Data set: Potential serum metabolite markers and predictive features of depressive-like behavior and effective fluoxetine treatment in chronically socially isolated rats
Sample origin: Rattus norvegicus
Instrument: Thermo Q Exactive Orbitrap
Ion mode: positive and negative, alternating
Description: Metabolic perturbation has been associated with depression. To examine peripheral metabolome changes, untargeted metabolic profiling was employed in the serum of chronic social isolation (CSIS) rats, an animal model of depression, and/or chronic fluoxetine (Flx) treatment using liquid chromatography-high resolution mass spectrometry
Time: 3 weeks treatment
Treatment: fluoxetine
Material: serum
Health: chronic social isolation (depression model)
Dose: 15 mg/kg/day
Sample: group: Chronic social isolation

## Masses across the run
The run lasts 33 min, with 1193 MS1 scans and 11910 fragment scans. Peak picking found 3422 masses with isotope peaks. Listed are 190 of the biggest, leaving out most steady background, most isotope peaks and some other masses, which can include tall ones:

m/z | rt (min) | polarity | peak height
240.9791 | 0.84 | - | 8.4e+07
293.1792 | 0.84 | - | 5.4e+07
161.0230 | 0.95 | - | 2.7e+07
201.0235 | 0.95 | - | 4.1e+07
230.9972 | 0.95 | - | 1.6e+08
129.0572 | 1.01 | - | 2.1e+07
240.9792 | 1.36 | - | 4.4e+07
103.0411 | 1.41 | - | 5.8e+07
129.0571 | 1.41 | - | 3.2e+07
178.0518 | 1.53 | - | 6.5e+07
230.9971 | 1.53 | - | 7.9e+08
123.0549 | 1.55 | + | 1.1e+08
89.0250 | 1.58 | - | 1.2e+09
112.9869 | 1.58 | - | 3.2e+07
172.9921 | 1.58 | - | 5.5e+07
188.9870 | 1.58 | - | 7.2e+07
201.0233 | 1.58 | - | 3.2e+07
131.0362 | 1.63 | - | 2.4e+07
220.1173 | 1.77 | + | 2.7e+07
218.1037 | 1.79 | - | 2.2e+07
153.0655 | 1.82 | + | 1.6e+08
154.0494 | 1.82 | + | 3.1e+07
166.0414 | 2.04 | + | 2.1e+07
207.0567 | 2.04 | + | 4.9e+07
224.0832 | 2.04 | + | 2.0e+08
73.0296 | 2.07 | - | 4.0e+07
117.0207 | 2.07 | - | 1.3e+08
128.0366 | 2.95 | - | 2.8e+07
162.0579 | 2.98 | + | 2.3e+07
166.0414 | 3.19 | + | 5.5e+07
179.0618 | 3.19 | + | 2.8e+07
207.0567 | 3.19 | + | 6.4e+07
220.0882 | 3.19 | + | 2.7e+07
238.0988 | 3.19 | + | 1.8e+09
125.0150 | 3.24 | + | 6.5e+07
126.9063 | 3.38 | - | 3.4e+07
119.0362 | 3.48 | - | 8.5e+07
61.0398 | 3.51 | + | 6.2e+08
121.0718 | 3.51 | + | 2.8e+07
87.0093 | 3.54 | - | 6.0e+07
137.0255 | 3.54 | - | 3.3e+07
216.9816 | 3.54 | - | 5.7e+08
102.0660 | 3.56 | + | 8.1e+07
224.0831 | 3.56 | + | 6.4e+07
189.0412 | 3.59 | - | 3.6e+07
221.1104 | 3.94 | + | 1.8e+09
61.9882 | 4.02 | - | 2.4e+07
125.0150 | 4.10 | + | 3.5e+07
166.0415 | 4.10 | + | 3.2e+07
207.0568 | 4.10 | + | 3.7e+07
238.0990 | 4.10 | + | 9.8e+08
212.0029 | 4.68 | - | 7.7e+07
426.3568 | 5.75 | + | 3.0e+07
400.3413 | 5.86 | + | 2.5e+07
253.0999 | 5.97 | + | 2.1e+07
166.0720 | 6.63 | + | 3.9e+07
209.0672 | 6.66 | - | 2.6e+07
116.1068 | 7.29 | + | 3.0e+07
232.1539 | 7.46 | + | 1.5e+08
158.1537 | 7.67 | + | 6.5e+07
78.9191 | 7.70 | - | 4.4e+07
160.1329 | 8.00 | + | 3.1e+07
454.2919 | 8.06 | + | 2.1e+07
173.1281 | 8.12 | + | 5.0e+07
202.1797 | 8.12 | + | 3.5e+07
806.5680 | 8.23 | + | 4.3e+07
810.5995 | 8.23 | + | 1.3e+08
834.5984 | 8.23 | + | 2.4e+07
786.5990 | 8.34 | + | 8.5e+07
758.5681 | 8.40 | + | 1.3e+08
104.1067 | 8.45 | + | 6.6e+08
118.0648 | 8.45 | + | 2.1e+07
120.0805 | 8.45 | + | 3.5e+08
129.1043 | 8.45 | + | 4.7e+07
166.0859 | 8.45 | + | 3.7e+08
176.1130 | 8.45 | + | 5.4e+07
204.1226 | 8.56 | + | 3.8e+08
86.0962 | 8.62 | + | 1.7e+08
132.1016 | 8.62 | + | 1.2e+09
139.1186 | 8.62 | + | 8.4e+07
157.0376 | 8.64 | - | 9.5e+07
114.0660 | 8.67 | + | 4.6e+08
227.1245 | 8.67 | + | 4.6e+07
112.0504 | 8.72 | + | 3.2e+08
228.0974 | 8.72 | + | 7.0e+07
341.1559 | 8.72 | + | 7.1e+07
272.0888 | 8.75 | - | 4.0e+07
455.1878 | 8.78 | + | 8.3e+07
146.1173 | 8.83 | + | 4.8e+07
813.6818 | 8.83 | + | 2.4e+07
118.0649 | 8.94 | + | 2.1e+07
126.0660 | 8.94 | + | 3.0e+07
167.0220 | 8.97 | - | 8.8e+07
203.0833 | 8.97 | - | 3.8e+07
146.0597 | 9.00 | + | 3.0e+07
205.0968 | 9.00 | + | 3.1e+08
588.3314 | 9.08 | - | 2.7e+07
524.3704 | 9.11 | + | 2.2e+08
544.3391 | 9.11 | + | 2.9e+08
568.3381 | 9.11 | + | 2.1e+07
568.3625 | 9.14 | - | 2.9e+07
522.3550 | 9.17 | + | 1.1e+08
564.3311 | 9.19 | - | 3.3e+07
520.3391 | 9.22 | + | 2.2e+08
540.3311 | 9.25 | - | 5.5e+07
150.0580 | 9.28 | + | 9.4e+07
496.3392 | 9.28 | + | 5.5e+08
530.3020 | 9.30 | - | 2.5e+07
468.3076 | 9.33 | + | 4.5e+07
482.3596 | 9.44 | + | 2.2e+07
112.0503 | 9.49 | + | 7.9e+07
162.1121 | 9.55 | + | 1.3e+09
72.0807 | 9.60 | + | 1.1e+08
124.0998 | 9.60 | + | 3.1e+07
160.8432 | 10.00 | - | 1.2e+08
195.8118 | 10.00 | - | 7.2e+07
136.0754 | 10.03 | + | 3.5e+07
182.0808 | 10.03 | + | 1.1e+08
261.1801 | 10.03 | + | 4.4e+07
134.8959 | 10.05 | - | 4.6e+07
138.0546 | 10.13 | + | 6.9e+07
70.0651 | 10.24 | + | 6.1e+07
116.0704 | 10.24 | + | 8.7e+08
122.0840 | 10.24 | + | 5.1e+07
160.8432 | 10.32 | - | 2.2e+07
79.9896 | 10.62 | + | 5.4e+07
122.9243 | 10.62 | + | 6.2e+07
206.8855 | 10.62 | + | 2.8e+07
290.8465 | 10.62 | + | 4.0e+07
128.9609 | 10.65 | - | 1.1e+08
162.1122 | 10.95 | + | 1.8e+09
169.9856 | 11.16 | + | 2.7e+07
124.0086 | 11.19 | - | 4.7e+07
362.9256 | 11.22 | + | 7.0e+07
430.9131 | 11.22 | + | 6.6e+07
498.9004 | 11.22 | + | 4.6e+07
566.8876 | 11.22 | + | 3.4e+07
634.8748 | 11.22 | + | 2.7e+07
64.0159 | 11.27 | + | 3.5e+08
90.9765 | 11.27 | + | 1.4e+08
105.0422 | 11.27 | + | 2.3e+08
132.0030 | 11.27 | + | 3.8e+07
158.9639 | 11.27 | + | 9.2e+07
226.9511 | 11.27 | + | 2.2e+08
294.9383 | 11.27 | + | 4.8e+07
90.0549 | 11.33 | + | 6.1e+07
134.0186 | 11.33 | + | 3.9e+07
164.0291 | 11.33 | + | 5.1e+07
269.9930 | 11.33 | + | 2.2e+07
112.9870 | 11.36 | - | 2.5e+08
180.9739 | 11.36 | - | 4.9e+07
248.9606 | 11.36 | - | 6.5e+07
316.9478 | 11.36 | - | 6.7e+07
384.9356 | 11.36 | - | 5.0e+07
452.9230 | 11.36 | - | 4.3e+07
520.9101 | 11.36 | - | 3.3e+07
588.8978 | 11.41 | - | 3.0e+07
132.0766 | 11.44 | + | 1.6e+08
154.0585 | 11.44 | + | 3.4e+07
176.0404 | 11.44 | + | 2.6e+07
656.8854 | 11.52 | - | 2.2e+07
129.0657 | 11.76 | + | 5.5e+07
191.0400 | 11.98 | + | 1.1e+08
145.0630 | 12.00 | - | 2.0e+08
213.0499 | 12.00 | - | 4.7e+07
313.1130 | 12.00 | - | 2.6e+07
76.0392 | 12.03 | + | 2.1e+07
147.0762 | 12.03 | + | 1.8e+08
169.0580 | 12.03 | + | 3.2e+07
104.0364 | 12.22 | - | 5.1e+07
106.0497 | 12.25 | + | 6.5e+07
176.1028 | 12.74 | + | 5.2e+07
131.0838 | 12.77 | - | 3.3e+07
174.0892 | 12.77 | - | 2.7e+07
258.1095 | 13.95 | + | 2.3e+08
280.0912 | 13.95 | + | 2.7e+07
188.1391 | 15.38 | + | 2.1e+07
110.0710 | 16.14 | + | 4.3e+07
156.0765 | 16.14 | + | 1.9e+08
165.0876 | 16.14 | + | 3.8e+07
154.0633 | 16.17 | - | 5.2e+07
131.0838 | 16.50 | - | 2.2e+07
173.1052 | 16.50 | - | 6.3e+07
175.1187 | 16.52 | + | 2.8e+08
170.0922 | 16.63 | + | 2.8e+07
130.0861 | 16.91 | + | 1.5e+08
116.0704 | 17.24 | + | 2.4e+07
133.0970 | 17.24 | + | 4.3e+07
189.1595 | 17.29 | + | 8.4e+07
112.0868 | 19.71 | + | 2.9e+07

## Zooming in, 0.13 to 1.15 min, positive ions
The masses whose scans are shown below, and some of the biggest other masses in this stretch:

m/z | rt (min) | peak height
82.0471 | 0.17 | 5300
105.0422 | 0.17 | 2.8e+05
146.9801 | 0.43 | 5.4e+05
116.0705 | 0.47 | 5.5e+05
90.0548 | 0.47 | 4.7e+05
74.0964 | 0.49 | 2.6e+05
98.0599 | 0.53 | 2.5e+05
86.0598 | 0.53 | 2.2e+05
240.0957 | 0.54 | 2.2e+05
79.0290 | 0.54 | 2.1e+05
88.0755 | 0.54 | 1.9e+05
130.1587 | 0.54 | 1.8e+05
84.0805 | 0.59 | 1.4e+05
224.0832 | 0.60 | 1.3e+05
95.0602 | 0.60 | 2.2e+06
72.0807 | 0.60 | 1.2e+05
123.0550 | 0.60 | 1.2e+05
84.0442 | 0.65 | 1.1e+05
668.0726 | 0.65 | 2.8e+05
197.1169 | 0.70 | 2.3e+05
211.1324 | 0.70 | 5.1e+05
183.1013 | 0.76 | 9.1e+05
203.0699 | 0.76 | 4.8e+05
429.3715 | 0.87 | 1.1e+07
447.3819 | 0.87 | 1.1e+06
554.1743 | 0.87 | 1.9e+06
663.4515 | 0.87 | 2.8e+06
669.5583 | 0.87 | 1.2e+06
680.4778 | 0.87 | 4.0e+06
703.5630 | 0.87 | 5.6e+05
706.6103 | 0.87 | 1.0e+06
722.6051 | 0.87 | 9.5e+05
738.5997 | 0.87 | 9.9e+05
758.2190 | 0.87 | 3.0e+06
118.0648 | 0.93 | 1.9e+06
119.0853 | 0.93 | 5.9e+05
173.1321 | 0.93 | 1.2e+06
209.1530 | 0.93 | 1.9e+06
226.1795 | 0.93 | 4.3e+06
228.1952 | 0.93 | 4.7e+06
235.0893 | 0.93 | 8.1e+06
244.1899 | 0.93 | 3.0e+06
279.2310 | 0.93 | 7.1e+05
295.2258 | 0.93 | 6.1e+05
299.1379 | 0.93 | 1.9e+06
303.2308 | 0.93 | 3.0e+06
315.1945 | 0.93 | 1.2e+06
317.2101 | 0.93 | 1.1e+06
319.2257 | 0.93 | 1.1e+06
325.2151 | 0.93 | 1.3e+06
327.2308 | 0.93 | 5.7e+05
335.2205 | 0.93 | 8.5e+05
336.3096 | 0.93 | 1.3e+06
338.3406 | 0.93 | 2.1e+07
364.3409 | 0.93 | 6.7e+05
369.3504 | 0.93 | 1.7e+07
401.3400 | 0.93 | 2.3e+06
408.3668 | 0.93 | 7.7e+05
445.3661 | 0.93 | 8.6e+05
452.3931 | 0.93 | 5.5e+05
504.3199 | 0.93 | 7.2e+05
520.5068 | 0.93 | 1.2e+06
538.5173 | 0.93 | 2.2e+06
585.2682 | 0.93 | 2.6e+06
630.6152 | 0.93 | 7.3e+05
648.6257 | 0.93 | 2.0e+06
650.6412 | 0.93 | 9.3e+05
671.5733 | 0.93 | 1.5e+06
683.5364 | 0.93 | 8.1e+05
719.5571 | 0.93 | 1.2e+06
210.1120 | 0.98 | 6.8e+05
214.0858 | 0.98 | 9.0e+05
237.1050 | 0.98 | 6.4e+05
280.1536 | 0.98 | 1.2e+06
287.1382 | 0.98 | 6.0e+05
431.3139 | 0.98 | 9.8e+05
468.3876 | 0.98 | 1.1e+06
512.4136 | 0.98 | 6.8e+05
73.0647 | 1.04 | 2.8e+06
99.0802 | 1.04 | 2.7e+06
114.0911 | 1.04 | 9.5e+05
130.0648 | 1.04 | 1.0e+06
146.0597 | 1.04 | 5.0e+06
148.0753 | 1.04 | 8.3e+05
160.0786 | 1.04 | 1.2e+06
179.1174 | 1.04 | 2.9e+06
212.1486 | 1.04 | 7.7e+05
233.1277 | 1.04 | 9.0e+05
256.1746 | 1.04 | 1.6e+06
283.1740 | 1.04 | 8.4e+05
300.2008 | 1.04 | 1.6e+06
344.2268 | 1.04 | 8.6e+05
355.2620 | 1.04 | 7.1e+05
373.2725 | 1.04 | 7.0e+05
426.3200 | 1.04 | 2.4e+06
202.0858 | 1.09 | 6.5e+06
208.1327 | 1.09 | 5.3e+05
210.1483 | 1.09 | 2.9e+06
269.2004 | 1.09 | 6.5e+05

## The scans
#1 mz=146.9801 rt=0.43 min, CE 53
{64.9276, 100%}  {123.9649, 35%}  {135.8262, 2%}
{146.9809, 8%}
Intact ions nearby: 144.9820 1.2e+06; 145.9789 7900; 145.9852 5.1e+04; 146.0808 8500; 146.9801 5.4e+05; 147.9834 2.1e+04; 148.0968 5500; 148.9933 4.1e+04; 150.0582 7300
Likely inorganic or metal-containing ion. A better scan would help confirm this.

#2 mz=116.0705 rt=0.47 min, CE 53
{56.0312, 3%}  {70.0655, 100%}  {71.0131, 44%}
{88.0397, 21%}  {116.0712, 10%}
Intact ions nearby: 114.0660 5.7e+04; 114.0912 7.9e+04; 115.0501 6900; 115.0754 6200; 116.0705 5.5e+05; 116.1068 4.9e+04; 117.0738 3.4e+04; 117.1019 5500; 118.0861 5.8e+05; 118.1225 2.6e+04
Likely formula C5H9NO2 ([M+H]+, ion C5H10NO2+). Class: Carboxylic acids and derivatives.
Peak formulas, by exact mass: m/z 116.0712 C5H10NO2+ (precursor); m/z 88.0397 C3H6NO2+ (C2H4 lost); m/z 71.0131 C3H3O2+ (C2H7N lost); m/z 70.0655 C4H8N+ (CH2O2 lost)
Ranked candidates for C5H9NO2 [M+H]+: Proline, O=C(O)C1CCCN1, p=0.41; other, p=0.59

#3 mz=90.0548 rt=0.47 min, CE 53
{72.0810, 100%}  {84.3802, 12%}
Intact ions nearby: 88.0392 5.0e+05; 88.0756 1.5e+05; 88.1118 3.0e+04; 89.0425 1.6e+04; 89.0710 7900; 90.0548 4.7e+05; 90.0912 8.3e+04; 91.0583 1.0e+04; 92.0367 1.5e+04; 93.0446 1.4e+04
Ion formula C3H8NO2+; adduct and structure open. A better scan would help confirm this. Much of the strong signal is not assigned to this ion.

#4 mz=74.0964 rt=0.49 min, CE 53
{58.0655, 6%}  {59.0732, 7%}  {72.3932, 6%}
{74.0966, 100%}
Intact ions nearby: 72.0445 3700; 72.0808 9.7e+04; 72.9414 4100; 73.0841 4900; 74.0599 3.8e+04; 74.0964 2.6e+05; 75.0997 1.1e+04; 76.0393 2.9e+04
Ion formula C4H12N+; adduct and structure open. Class: Organonitrogen compounds.
Peak formulas, by exact mass: m/z 74.0966 C4H12N+ (precursor); m/z 58.0655 C3H8N+ (CH4 lost)

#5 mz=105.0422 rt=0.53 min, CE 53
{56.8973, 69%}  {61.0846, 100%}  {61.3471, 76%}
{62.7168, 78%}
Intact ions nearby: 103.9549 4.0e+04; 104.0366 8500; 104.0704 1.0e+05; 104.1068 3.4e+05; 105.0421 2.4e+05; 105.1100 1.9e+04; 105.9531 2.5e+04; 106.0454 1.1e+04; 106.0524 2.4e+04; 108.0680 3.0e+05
Tentative composition C4H6N2Na+. This ion alone may not settle the call.

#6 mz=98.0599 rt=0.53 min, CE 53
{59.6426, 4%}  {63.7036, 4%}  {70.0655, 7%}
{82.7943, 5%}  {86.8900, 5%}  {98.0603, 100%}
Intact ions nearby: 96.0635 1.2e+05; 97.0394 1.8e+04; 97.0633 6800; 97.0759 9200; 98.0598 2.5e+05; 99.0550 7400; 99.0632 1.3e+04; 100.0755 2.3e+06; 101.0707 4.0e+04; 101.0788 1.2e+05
Ion formula C5H8NO+; adduct and structure open. A better scan would help confirm this.

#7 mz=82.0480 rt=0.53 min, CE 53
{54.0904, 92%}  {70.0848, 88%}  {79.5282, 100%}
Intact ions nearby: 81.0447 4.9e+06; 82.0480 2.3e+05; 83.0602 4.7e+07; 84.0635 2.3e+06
Ion formula C4H5N2+; adduct and structure open. The selected precursor is its M+1 isotope peak.

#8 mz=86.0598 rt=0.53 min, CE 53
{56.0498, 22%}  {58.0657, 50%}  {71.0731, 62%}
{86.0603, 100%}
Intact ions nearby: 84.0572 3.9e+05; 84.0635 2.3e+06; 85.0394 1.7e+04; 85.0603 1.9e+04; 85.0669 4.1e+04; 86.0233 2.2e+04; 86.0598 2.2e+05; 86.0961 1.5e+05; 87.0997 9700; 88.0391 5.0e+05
Likely formula C4H7NO ([M+H]+, ion C4H8NO+).
Peak formulas, by exact mass: m/z 86.0603 C4H8NO+ (precursor); m/z 58.0657 C3H8N+ (CO lost); m/z 56.0498 C3H6N+ (CH2O lost)
Ranked candidates for C4H7NO [M+H]+: 2-Pyrrolidinone, OC1=NCCC1, p=0.13; 1-(aziridin-1-yl)ethanone, CC(=O)N1CC1, p=0.04; other, p=0.83

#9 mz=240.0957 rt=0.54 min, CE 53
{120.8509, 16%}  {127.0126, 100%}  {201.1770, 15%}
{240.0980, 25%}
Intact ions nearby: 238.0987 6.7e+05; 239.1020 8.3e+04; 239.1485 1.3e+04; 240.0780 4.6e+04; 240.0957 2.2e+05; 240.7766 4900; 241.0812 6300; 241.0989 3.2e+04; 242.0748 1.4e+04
Ion formula C13H17ClNO+; adduct and structure open. The selected precursor is its M+2 isotope peak.

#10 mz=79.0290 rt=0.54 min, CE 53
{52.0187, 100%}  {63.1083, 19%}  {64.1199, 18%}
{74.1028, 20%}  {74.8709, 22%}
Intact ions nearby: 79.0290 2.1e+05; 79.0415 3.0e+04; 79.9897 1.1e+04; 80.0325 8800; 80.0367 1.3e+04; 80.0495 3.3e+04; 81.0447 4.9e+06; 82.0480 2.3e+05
Likely formula C4H2N2 ([M+H]+, ion C4H3N2+). A better scan would help confirm this.
Peak formulas, by exact mass: m/z 52.0187 C3H2N+ (HCN lost)

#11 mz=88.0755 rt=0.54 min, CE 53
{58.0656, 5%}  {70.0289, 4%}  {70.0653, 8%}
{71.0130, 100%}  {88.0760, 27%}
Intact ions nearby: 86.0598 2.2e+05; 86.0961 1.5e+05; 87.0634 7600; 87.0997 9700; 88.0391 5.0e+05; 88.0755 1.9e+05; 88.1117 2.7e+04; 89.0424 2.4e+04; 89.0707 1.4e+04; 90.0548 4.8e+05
Ion formula C4H10NO+; adduct and structure open. Much of the strong signal is not assigned to this ion. The spectrum may be mixed.

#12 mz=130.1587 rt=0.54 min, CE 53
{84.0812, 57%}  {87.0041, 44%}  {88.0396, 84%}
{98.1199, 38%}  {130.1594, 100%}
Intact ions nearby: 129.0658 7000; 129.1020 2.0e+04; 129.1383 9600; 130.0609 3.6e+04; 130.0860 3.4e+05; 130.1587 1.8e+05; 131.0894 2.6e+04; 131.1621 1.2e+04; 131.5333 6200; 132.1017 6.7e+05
Tentative composition C8H20N+. Much of the strong signal is not assigned to this ion. The spectrum may be mixed.

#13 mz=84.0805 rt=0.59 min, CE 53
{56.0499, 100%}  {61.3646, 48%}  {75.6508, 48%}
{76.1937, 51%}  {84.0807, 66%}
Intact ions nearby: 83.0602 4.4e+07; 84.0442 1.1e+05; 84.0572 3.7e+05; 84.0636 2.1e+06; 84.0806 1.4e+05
Ion formula C5H10N+; adduct and structure open. A better scan would help confirm this. The spectrum may be mixed.

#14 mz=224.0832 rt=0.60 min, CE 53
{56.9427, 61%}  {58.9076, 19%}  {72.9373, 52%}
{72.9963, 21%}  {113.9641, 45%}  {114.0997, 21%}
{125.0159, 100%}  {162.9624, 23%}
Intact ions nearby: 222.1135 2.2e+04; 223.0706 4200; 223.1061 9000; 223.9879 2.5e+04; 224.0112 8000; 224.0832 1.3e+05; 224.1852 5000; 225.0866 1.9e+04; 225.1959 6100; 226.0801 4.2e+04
Ion formula C12H15ClNO+; adduct and structure open. Much of the strong signal is not assigned to this ion.

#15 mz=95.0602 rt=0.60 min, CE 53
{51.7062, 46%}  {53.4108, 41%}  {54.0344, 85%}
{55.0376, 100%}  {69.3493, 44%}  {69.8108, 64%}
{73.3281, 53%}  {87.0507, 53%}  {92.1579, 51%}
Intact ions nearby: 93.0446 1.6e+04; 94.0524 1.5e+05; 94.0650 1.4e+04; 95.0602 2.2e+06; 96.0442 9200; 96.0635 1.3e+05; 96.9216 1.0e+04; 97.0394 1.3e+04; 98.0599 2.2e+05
Tentative composition C5H7N2+. Much of the strong signal is not assigned to this ion.

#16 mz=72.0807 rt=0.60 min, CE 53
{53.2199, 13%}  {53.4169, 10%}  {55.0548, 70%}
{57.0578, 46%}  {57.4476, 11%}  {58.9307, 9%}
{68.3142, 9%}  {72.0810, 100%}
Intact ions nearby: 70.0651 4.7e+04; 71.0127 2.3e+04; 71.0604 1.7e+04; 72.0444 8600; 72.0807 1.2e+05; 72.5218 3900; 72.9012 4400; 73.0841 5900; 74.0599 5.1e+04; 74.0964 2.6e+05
Likely formula C4H9N ([M+H]+, ion C4H10N+).
Peak formulas, by exact mass: m/z 72.0810 C4H10N+ (precursor); m/z 55.0548 C4H7+ (NH3 lost)
Ranked candidates for C4H9N [M+H]+: Pyrrolidine, C1CCNC1, p=0.26; other, p=0.74

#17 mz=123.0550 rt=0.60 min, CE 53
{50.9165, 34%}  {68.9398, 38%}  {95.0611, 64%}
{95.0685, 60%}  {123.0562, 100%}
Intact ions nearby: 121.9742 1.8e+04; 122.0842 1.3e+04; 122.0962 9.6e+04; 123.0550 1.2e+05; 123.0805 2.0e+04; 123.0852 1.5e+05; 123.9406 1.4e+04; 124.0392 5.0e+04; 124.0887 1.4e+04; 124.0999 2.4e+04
Ion formula C6H7N2O+; adduct and structure open. The spectrum may be mixed.

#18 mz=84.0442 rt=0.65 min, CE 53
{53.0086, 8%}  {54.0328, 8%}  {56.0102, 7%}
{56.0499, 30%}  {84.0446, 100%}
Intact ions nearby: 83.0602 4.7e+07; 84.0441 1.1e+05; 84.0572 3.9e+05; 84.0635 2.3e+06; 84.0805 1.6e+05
Likely formula C4H5NO ([M+H]+, ion C4H6NO+). The spectrum may be mixed.
Peak formulas, by exact mass: m/z 84.0446 C4H6NO+ (precursor); m/z 56.0499 C3H6N+ (CO lost)
Ranked candidates for C4H5NO [M+H]+: 3-methylideneazetidin-2-one, C=C1CNC1=O, p=0.10; 2,3-dihydroazete-4-carbaldehyde, O=CC1=NCC1, p=0.06; 2-methylazirine-2-carbaldehyde, CC1(C=O)C=N1, p=0.04; allyl isocyanate, C=CCN=C=O, p=0.04; other, p=0.76

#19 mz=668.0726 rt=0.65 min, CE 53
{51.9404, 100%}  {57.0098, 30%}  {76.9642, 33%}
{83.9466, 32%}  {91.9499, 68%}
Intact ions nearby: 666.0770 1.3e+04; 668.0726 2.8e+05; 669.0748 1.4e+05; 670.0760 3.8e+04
Likely inorganic or metal-containing ion.

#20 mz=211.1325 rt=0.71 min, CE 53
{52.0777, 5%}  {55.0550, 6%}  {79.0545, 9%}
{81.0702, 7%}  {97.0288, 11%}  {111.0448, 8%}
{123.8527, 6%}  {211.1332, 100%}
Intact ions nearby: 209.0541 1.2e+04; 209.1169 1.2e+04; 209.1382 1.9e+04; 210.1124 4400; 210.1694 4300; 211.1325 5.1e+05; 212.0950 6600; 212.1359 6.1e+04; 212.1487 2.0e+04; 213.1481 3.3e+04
Ion formula C12H19O3+; adduct and structure open.
Peak formulas, by exact mass: m/z 211.1332 C12H19O3+ (precursor); m/z 111.0448 C6H7O2+; m/z 97.0288 C5H5O2+; m/z 81.0702 C6H9+; m/z 79.0545 C6H7+; m/z 55.0550 C4H7+
Ranked candidates for C12H18O3 [M+H]+: O=C1C=C(O)CCC1C1(O)CCCCC1, p=0.11; 3-hydroxy-4-(1-hydroxycyclohexyl)cyclohex-2-en-1-one, O=C1C=C(O)C(C2(O)CCCCC2)CC1, p=0.06; other, p=0.83

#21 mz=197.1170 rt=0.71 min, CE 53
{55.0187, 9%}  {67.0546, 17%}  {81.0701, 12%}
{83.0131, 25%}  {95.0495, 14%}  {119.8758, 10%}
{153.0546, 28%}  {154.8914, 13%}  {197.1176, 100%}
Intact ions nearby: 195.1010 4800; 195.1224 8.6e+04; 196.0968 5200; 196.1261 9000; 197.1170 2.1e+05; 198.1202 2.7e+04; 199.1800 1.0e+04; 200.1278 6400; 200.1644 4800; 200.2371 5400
Likely formula C11H16O3 ([M+H]+, ion C11H17O3+).
Peak formulas, by exact mass: m/z 197.1176 C11H17O3+ (precursor); m/z 153.0546 C8H9O3+ (C3H8 lost); m/z 95.0495 C6H7O+; m/z 83.0131 C4H3O2+; m/z 81.0701 C6H9+; m/z 67.0546 C5H7+; m/z 55.0187 C3H3O+
Ranked candidates for C11H16O3 [M+H]+: CCCCc1c(C)oc(=O)c(C)c1O (in silico), p=0.07; 4-hydroxy-5-methyl-6-pentan-2-ylpyran-2-one, CCCC(C)c1oc(=O)cc(O)c1C, p=0.05; Versicolone B, CCC(C)c1oc(CO)cc(=O)c1C, p=0.05; 4-hydroxy-3-methyl-6-(3-methylbutyl)pyran-2-one, Cc1c(O)cc(CCC(C)C)oc1=O, p=0.04; other, p=0.79

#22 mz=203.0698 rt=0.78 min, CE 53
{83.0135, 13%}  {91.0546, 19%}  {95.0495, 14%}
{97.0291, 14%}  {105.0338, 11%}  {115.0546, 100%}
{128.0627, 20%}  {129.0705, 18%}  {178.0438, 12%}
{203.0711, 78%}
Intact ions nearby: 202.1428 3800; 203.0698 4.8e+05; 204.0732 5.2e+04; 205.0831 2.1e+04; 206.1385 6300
Ion formula C12H11O3+; adduct and structure open.
Peak formulas, by exact mass: m/z 203.0711 C12H11O3+ (precursor); m/z 129.0705 C10H9+ (C2H2O3 lost); m/z 128.0627 C10H8+•; m/z 115.0546 C9H7+ (C3H4O3 lost); m/z 105.0338 C7H5O+ (C5H6O2 lost); m/z 97.0291 C5H5O2+; m/z 95.0495 C6H7O+; m/z 91.0546 C7H7+; m/z 83.0135 C4H3O2+

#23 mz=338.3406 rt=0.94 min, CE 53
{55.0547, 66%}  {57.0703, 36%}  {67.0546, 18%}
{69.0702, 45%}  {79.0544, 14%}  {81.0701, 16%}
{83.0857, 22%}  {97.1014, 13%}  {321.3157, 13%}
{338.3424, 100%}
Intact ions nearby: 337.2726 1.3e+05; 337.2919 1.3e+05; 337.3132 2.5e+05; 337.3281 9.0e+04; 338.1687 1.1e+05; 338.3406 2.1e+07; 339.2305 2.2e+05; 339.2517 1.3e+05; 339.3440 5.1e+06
Tentative: FA 22:1 amide (C22H43NO, [M+H]+).
Peak formulas, by exact mass: m/z 338.3424 C22H44NO+ (precursor); m/z 321.3157 C22H41O+ (NH3 lost); m/z 97.1014 C7H13+; m/z 83.0857 C6H11+; m/z 81.0701 C6H9+; m/z 79.0544 C6H7+; m/z 69.0702 C5H9+; m/z 67.0546 C5H7+; m/z 57.0703 C4H9+; m/z 55.0547 C4H7+

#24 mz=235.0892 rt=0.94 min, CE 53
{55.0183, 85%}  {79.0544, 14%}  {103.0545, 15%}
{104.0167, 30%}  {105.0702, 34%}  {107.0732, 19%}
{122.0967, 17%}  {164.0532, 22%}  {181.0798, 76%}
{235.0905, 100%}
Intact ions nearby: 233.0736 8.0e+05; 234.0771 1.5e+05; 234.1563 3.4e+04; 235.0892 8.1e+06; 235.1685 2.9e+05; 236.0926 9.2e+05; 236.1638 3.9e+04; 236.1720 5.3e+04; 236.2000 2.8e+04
Likely formula C12H14N2OS ([M+H]+, ion C12H15N2OS+). Class: Benzene and substituted derivatives.
Peak formulas, by exact mass: m/z 235.0905 C12H15N2OS+ (precursor); m/z 181.0798 C9H13N2S+ (C3H2O lost); m/z 164.0532 C9H10NS+ (C3H5NO lost); m/z 122.0967 C8H12N+; m/z 107.0732 C7H9N+•; m/z 105.0702 C8H9+; m/z 104.0167 C3H6NOS+; m/z 103.0545 C8H7+; m/z 79.0544 C6H7+; m/z 55.0183 C3H3O+
Ranked candidates for C12H14N2OS [M+H]+: 2-(2,6-dimethylphenyl)imino-1,3-thiazinan-4-one, Cc1cccc(C)c1N=C1NC(=O)CCS1, p=0.49; 2-(2,4-dimethylphenyl)imino-1,3-thiazinan-4-one, Cc1ccc(N=C2NC(=O)CCS2)c(C)c1, p=0.13; other, p=0.38

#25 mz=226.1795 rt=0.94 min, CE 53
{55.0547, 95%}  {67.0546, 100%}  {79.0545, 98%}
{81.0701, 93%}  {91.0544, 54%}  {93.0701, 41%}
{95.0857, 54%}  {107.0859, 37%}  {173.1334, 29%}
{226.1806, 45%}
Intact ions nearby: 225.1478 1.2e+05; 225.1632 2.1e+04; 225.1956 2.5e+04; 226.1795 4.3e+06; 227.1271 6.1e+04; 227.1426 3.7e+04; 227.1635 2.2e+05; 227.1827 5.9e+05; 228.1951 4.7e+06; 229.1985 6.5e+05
Ion formula C13H24NO2+; adduct and structure open.
Peak formulas, by exact mass: m/z 226.1806 C13H24NO2+ (precursor); m/z 173.1334 C13H17+ (2 H2O + NH3 lost); m/z 107.0859 C8H11+; m/z 95.0857 C7H11+; m/z 93.0701 C7H9+; m/z 91.0544 C7H7+; m/z 81.0701 C6H9+; m/z 79.0545 C6H7+; m/z 67.0546 C5H7+; m/z 55.0547 C4H7+

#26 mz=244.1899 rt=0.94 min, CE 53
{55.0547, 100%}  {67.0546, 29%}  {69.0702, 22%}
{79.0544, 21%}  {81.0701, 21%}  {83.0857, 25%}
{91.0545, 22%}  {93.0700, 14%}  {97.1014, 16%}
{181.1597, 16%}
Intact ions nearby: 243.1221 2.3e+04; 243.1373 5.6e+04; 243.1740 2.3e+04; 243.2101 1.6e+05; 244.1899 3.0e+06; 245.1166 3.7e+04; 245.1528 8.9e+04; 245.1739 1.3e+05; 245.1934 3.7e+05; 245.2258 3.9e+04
Ion formula C13H26NO3+; adduct and structure open.
Peak formulas, by exact mass: m/z 181.1597 C12H21O+ (CH5NO2 lost); m/z 97.1014 C7H13+; m/z 93.0700 C7H9+; m/z 91.0545 C7H7+; m/z 83.0857 C6H11+; m/z 81.0701 C6H9+; m/z 79.0544 C6H7+; m/z 69.0702 C5H9+; m/z 67.0546 C5H7+; m/z 55.0547 C4H7+

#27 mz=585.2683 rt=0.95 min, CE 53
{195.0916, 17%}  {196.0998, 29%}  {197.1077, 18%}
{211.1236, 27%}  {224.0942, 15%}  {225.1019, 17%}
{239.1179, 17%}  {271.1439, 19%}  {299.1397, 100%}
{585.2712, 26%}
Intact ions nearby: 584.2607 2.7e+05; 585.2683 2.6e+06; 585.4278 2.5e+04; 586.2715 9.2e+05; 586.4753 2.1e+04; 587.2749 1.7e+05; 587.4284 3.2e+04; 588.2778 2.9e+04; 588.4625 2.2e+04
No confident match or formula.

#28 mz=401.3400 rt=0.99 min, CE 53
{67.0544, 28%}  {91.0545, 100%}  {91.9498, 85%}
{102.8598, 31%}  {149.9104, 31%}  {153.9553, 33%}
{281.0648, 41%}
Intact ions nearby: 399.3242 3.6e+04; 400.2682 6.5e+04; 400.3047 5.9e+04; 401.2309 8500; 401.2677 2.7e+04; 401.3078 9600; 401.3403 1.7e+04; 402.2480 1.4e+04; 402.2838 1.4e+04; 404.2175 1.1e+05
Tentative composition C27H45O2+. Much of the strong signal is not assigned to this ion. The spectrum may be mixed.

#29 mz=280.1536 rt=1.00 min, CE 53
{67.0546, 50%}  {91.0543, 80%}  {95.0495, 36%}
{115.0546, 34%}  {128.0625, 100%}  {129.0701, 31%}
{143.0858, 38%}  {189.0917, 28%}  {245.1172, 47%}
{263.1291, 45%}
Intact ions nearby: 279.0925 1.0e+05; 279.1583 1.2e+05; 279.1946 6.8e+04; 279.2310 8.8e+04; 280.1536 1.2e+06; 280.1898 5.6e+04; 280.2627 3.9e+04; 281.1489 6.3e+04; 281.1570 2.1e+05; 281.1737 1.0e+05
Likely formula C15H18O4 ([M+NH4]+, ion C15H22NO4+).
Peak formulas, by exact mass: m/z 263.1291 C15H19O4+ (NH3 lost); m/z 245.1172 C15H17O3+ (H2O + NH3 lost); m/z 189.0917 C12H13O2+ (C3H9NO2 lost); m/z 143.0858 C11H11+; m/z 129.0701 C10H9+; m/z 128.0625 C10H8+•; m/z 115.0546 C9H7+; m/z 95.0495 C6H7O+; m/z 91.0543 C7H7+; m/z 67.0546 C5H7+

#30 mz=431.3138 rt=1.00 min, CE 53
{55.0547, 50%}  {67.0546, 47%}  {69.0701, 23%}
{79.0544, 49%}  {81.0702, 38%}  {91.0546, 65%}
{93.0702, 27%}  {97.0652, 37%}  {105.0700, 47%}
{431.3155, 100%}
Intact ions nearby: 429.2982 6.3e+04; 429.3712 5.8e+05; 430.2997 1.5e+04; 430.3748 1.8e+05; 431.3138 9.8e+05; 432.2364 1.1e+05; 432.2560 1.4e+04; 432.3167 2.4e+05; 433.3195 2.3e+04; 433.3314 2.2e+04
Ion formula C27H43O4+; adduct and structure open. Class: Steroids and steroid derivatives.
Peak formulas, by exact mass: m/z 431.3155 C27H43O4+ (precursor); m/z 105.0700 C8H9+; m/z 97.0652 C6H9O+; m/z 93.0702 C7H9+; m/z 91.0546 C7H7+; m/z 81.0702 C6H9+; m/z 79.0544 C6H7+; m/z 69.0701 C5H9+; m/z 67.0546 C5H7+; m/z 55.0547 C4H7+

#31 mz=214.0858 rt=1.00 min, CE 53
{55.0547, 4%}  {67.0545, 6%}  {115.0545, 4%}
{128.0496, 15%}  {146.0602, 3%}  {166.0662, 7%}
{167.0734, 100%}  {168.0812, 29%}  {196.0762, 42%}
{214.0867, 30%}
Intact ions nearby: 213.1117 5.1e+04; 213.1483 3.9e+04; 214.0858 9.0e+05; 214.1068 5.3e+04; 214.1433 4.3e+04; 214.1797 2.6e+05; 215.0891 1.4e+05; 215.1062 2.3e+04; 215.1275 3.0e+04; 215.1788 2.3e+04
Likely formula C13H11NO2 ([M+H]+, ion C13H12NO2+).
Peak formulas, by exact mass: m/z 214.0867 C13H12NO2+ (precursor); m/z 196.0762 C13H10NO+ (H2O lost); m/z 168.0812 C12H10N+ (CH2O2 lost); m/z 167.0734 C12H9N+•; m/z 166.0662 C12H8N+ (CH4O2 lost); m/z 128.0496 C9H6N+ (C4H6O2 lost); m/z 67.0545 C5H7+; m/z 55.0547 C4H7+
Ranked candidates for C13H11NO2 [M+H]+: 1-quinolin-2-ylcyclopropane-1-carboxylic acid, O=C(O)C1(c2ccc3ccccc3n2)CC1, p=0.10; N-phenylanthranilic acid, O=C(O)c1ccccc1Nc1ccccc1, p=0.08; other, p=0.82

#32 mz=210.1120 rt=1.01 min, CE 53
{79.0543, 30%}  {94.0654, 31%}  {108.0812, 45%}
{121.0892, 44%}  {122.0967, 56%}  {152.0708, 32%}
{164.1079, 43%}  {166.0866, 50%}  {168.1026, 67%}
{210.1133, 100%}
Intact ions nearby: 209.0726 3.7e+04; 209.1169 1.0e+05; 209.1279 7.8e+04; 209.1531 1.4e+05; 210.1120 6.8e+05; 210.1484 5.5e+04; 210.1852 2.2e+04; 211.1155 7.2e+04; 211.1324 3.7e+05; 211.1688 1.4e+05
Likely formula C11H15NO3 ([M+H]+, ion C11H16NO3+). Class: Carboxylic acids and derivatives.
Peak formulas, by exact mass: m/z 210.1133 C11H16NO3+ (precursor); m/z 168.1026 C9H14NO2+ (C2H2O lost); m/z 166.0866 C9H12NO2+ (C2H4O lost); m/z 164.1079 C10H14NO+ (CH2O2 lost); m/z 152.0708 C8H10NO2+ (C3H6O lost); m/z 122.0967 C8H12N+ (C3H4O3 lost); m/z 121.0892 C8H11N+•; m/z 108.0812 C7H10N+; m/z 94.0654 C6H8N+; m/z 79.0543 C6H7+

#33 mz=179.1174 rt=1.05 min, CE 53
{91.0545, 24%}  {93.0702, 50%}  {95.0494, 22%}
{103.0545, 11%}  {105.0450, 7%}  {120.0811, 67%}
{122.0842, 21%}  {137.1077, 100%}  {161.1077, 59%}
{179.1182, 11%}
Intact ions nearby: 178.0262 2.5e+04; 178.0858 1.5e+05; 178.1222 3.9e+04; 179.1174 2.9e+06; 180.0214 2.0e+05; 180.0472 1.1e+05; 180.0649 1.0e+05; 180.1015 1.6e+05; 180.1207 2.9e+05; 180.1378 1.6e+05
Ion formula C10H15N2O+; adduct and structure open. Class: Benzene and substituted derivatives.
Peak formulas, by exact mass: m/z 179.1182 C10H15N2O+ (precursor); m/z 161.1077 C10H13N2+ (H2O lost); m/z 137.1077 C8H13N2+ (C2H2O lost); m/z 120.0811 C8H10N+ (C2H5NO lost); m/z 105.0450 C6H5N2+ (C4H10O lost); m/z 103.0545 C8H7+ (C2H8N2O lost); m/z 95.0494 C6H7O+ (C4H8N2 lost); m/z 93.0702 C7H9+ (C3H6N2O lost); m/z 91.0545 C7H7+ (C3H8N2O lost)

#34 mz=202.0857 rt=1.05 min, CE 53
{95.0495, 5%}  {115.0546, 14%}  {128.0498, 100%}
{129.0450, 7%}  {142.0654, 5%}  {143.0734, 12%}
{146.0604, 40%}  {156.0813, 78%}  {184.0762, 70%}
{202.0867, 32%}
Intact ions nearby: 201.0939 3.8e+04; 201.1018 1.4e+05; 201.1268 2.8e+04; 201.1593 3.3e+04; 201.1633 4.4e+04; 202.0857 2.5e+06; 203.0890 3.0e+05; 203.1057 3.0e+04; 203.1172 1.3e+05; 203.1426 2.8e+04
Best formula C12H11NO2 as [M+H]+; not identified further.
Peak formulas, by exact mass: m/z 202.0867 C12H12NO2+ (precursor); m/z 184.0762 C12H10NO+ (H2O lost); m/z 156.0813 C11H10N+ (CH2O2 lost); m/z 146.0604 C9H8NO+ (C3H4O lost); m/z 143.0734 C10H9N+•; m/z 142.0654 C10H8N+ (C2H4O2 lost); m/z 128.0498 C9H6N+ (C3H6O2 lost); m/z 115.0546 C9H7+ (C3H5NO2 lost); m/z 95.0495 C6H7O+

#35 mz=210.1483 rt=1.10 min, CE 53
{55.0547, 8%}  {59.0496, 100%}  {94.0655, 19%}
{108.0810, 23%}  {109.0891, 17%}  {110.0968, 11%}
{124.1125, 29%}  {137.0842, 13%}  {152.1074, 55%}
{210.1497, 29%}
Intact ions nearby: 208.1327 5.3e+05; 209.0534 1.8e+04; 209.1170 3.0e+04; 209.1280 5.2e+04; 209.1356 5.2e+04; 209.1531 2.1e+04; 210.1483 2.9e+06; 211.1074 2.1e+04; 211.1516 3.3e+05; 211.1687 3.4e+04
Ion formula C12H20NO2+; adduct and structure open.
Peak formulas, by exact mass: m/z 210.1497 C12H20NO2+ (precursor); m/z 152.1074 C9H14NO+ (C3H6O lost); m/z 137.0842 C8H11NO+•; m/z 124.1125 C8H14N+ (C4H6O2 lost); m/z 110.0968 C7H12N+; m/z 108.0810 C7H10N+; m/z 94.0655 C6H8N+; m/z 59.0496 C3H7O+; m/z 55.0547 C4H7+

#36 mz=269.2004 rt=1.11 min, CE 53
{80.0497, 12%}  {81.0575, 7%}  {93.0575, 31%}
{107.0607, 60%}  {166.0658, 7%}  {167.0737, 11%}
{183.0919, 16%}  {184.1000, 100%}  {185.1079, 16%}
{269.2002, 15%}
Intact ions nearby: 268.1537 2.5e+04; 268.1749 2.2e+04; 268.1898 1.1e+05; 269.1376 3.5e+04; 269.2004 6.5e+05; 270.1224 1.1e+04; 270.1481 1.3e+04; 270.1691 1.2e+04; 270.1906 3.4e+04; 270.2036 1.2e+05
[M+H]+ of C18H24N2: 6PPD, CC(C)CC(C)Nc1ccc(Nc2ccccc2)cc1. Class: Organonitrogen compounds.
Peak formulas, by exact mass: m/z 269.2002 C18H25N2+ (precursor); m/z 185.1079 C12H13N2+ (C6H12 lost); m/z 184.1000 C12H12N2+•; m/z 183.0919 C12H11N2+ (C6H14 lost); m/z 167.0737 C12H9N+•; m/z 107.0607 C6H7N2+; m/z 93.0575 C6H7N+•; m/z 80.0497 C5H6N+
Ranked candidates for C18H24N2 [M+H]+: 6PPD, CC(C)CC(C)Nc1ccc(Nc2ccccc2)cc1, p=1.00; other, p=0.00

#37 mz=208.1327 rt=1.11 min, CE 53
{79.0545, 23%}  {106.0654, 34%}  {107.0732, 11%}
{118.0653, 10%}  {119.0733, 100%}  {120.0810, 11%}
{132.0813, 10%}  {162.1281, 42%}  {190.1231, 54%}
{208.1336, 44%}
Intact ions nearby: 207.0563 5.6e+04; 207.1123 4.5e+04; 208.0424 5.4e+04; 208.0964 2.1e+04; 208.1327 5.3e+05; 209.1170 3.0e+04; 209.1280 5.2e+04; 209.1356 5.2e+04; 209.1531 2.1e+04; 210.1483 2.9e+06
Ion formula C12H18NO2+; adduct and structure open.
Peak formulas, by exact mass: m/z 208.1336 C12H18NO2+ (precursor); m/z 190.1231 C12H16NO+ (H2O lost); m/z 162.1281 C11H16N+ (CH2O2 lost); m/z 132.0813 C9H10N+ (C3H8O2 lost); m/z 120.0810 C8H10N+ (C4H8O2 lost); m/z 119.0733 C8H9N+•; m/z 118.0653 C8H8N+ (C4H10O2 lost); m/z 107.0732 C7H9N+•; m/z 106.0654 C7H8N+; m/z 79.0545 C6H7+

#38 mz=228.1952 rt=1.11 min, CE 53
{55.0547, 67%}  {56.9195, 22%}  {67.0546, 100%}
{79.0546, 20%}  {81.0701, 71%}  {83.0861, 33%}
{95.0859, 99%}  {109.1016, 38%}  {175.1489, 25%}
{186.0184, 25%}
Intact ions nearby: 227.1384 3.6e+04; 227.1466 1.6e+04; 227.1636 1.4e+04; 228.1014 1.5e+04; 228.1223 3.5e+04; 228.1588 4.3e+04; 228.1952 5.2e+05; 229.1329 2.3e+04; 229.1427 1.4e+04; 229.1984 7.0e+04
Ion formula C13H26NO2+; adduct and structure open.
Peak formulas, by exact mass: m/z 175.1489 C13H19+ (2 H2O + NH3 lost); m/z 109.1016 C8H13+; m/z 95.0859 C7H11+; m/z 83.0861 C6H11+; m/z 81.0701 C6H9+; m/z 79.0546 C6H7+; m/z 67.0546 C5H7+; m/z 55.0547 C4H7+

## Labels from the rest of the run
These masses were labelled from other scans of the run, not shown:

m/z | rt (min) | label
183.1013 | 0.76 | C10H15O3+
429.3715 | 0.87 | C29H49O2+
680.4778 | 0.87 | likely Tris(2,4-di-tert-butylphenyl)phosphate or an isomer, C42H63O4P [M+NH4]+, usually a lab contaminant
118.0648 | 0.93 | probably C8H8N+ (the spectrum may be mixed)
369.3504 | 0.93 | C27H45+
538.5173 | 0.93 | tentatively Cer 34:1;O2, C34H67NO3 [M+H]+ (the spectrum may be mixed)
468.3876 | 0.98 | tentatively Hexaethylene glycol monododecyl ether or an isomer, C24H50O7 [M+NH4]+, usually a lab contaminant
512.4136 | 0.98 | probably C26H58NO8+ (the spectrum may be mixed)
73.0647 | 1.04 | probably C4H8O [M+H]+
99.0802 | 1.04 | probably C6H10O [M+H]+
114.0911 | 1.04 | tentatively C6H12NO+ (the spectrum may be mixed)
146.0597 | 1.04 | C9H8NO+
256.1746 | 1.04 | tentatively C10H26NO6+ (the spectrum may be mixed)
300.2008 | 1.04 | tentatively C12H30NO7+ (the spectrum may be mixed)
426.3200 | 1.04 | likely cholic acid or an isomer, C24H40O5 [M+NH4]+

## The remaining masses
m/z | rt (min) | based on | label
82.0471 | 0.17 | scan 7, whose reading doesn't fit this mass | unknown
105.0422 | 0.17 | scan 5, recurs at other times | tentatively C4H6N2Na+ (perhaps background, or a peak's tail)
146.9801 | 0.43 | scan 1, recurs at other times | probably an inorganic or metal-containing ion (perhaps background, or a peak's tail)
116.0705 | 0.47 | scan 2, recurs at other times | probably C5H9NO2 [M+H]+ (perhaps background, or a peak's tail)
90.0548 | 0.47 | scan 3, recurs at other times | probably C3H8NO2+ (the spectrum may be mixed) (perhaps background, or a peak's tail)
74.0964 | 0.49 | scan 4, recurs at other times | C4H12N+ (perhaps background, or a peak's tail)
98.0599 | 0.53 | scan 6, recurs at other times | probably C5H8NO+ (perhaps background, or a peak's tail)
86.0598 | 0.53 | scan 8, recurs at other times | probably C4H7NO [M+H]+ (perhaps background, or a peak's tail)
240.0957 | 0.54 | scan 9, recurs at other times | perhaps an isotope peak of C13H17ClNO+ (perhaps background, or a peak's tail)
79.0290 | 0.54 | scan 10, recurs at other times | probably C4H2N2 [M+H]+ (perhaps background, or a peak's tail)
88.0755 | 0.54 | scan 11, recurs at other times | probably C4H10NO+ (the spectrum may be mixed) (perhaps background, or a peak's tail)
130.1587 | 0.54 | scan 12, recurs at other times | tentatively C8H20N+ (the spectrum may be mixed) (perhaps background, or a peak's tail)
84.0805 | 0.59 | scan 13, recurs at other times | probably C5H10N+ (the spectrum may be mixed) (perhaps background, or a peak's tail)
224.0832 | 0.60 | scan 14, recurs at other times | probably C12H15ClNO+ (the spectrum may be mixed) (perhaps background, or a peak's tail)
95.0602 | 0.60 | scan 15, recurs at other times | tentatively C5H7N2+ (the spectrum may be mixed) (perhaps background, or a peak's tail)
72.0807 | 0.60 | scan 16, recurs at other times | probably C4H9N [M+H]+ (perhaps background, or a peak's tail)
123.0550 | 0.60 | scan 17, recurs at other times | probably C6H7N2O+ (the spectrum may be mixed) (perhaps background, or a peak's tail)
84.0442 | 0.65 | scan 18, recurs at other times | probably C4H5NO [M+H]+ (the spectrum may be mixed) (perhaps background, or a peak's tail)
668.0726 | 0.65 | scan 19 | probably an inorganic or metal-containing ion
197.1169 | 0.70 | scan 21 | probably C11H16O3 [M+H]+
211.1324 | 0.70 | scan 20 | C12H19O3+
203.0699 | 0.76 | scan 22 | C12H11O3+
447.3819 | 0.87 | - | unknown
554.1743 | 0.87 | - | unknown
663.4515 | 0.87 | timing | probably [M+H]+ of the molecule that gives 680.4778 (likely Tris(2,4-di-tert-butylphenyl)phosphate or an isomer), usually a lab contaminant
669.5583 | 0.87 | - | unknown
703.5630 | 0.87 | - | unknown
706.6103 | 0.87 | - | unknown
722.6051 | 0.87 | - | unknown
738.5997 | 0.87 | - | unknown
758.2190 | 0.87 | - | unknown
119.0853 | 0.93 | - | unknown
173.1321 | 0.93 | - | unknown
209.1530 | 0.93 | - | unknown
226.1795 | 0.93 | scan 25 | C13H24NO2+
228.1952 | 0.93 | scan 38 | C13H26NO2+
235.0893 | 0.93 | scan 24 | probably C12H14N2OS [M+H]+
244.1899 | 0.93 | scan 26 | C13H26NO3+
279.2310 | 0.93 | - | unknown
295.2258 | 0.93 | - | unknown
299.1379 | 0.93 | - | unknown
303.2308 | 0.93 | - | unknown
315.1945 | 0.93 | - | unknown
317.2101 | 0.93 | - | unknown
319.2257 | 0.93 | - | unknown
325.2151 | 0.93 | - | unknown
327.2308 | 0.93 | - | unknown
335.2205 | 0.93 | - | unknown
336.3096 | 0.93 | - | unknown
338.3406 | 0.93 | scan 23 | tentatively FA 22:1 amide or an isomer, C22H43NO [M+H]+, usually a lab contaminant
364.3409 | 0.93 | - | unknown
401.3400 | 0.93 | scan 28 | tentatively C27H45O2+ (the spectrum may be mixed)
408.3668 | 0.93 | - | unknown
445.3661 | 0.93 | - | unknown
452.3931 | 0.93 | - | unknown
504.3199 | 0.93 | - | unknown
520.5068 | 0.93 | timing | probably [M+H-H2O]+ of the molecule that gives 538.5173 (tentatively Cer 34:1;O2)
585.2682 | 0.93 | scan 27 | unknown
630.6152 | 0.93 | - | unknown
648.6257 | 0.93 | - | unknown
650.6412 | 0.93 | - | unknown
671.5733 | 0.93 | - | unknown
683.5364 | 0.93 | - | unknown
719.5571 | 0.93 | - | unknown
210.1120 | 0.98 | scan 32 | probably C11H15NO3 [M+H]+
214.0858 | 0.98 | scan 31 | probably C13H11NO2 [M+H]+
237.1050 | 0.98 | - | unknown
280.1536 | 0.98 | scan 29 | probably C15H18O4 [M+NH4]+
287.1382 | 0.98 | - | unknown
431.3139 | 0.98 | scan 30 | C27H43O4+
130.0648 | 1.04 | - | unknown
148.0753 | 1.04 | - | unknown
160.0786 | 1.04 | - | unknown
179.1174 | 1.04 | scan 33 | C10H15N2O+
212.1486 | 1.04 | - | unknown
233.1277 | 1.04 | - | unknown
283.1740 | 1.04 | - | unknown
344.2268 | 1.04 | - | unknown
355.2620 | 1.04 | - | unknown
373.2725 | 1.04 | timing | probably [M+H-2H2O]+ of the molecule that gives 426.3200 (likely cholic acid or an isomer)
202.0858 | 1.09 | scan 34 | probably C12H11NO2 [M+H]+
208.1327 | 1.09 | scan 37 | C12H18NO2+
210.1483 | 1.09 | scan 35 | C12H20NO2+
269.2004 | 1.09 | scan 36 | 6PPD, C18H24N2 [M+H]+, usually a lab contaminant

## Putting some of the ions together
- At 0.87 min, 2 masses probably come from one molecule, likely Tris(2,4-di-tert-butylphenyl)phosphate or an isomer (C42H63O4P), usually a lab contaminant: 680.4778 [M+NH4]+ and 663.4515 [M+H]+.
- At 0.93 min, 2 masses probably come from one molecule, tentatively Cer 34:1;O2 (C34H67NO3): 538.5173 [M+H]+ and 520.5068 [M+H-H2O]+.
- At 1.04 min, 2 masses probably come from one molecule, likely cholic acid or an isomer (C24H40O5): 426.3200 [M+NH4]+ and 373.2725 [M+H-2H2O]+.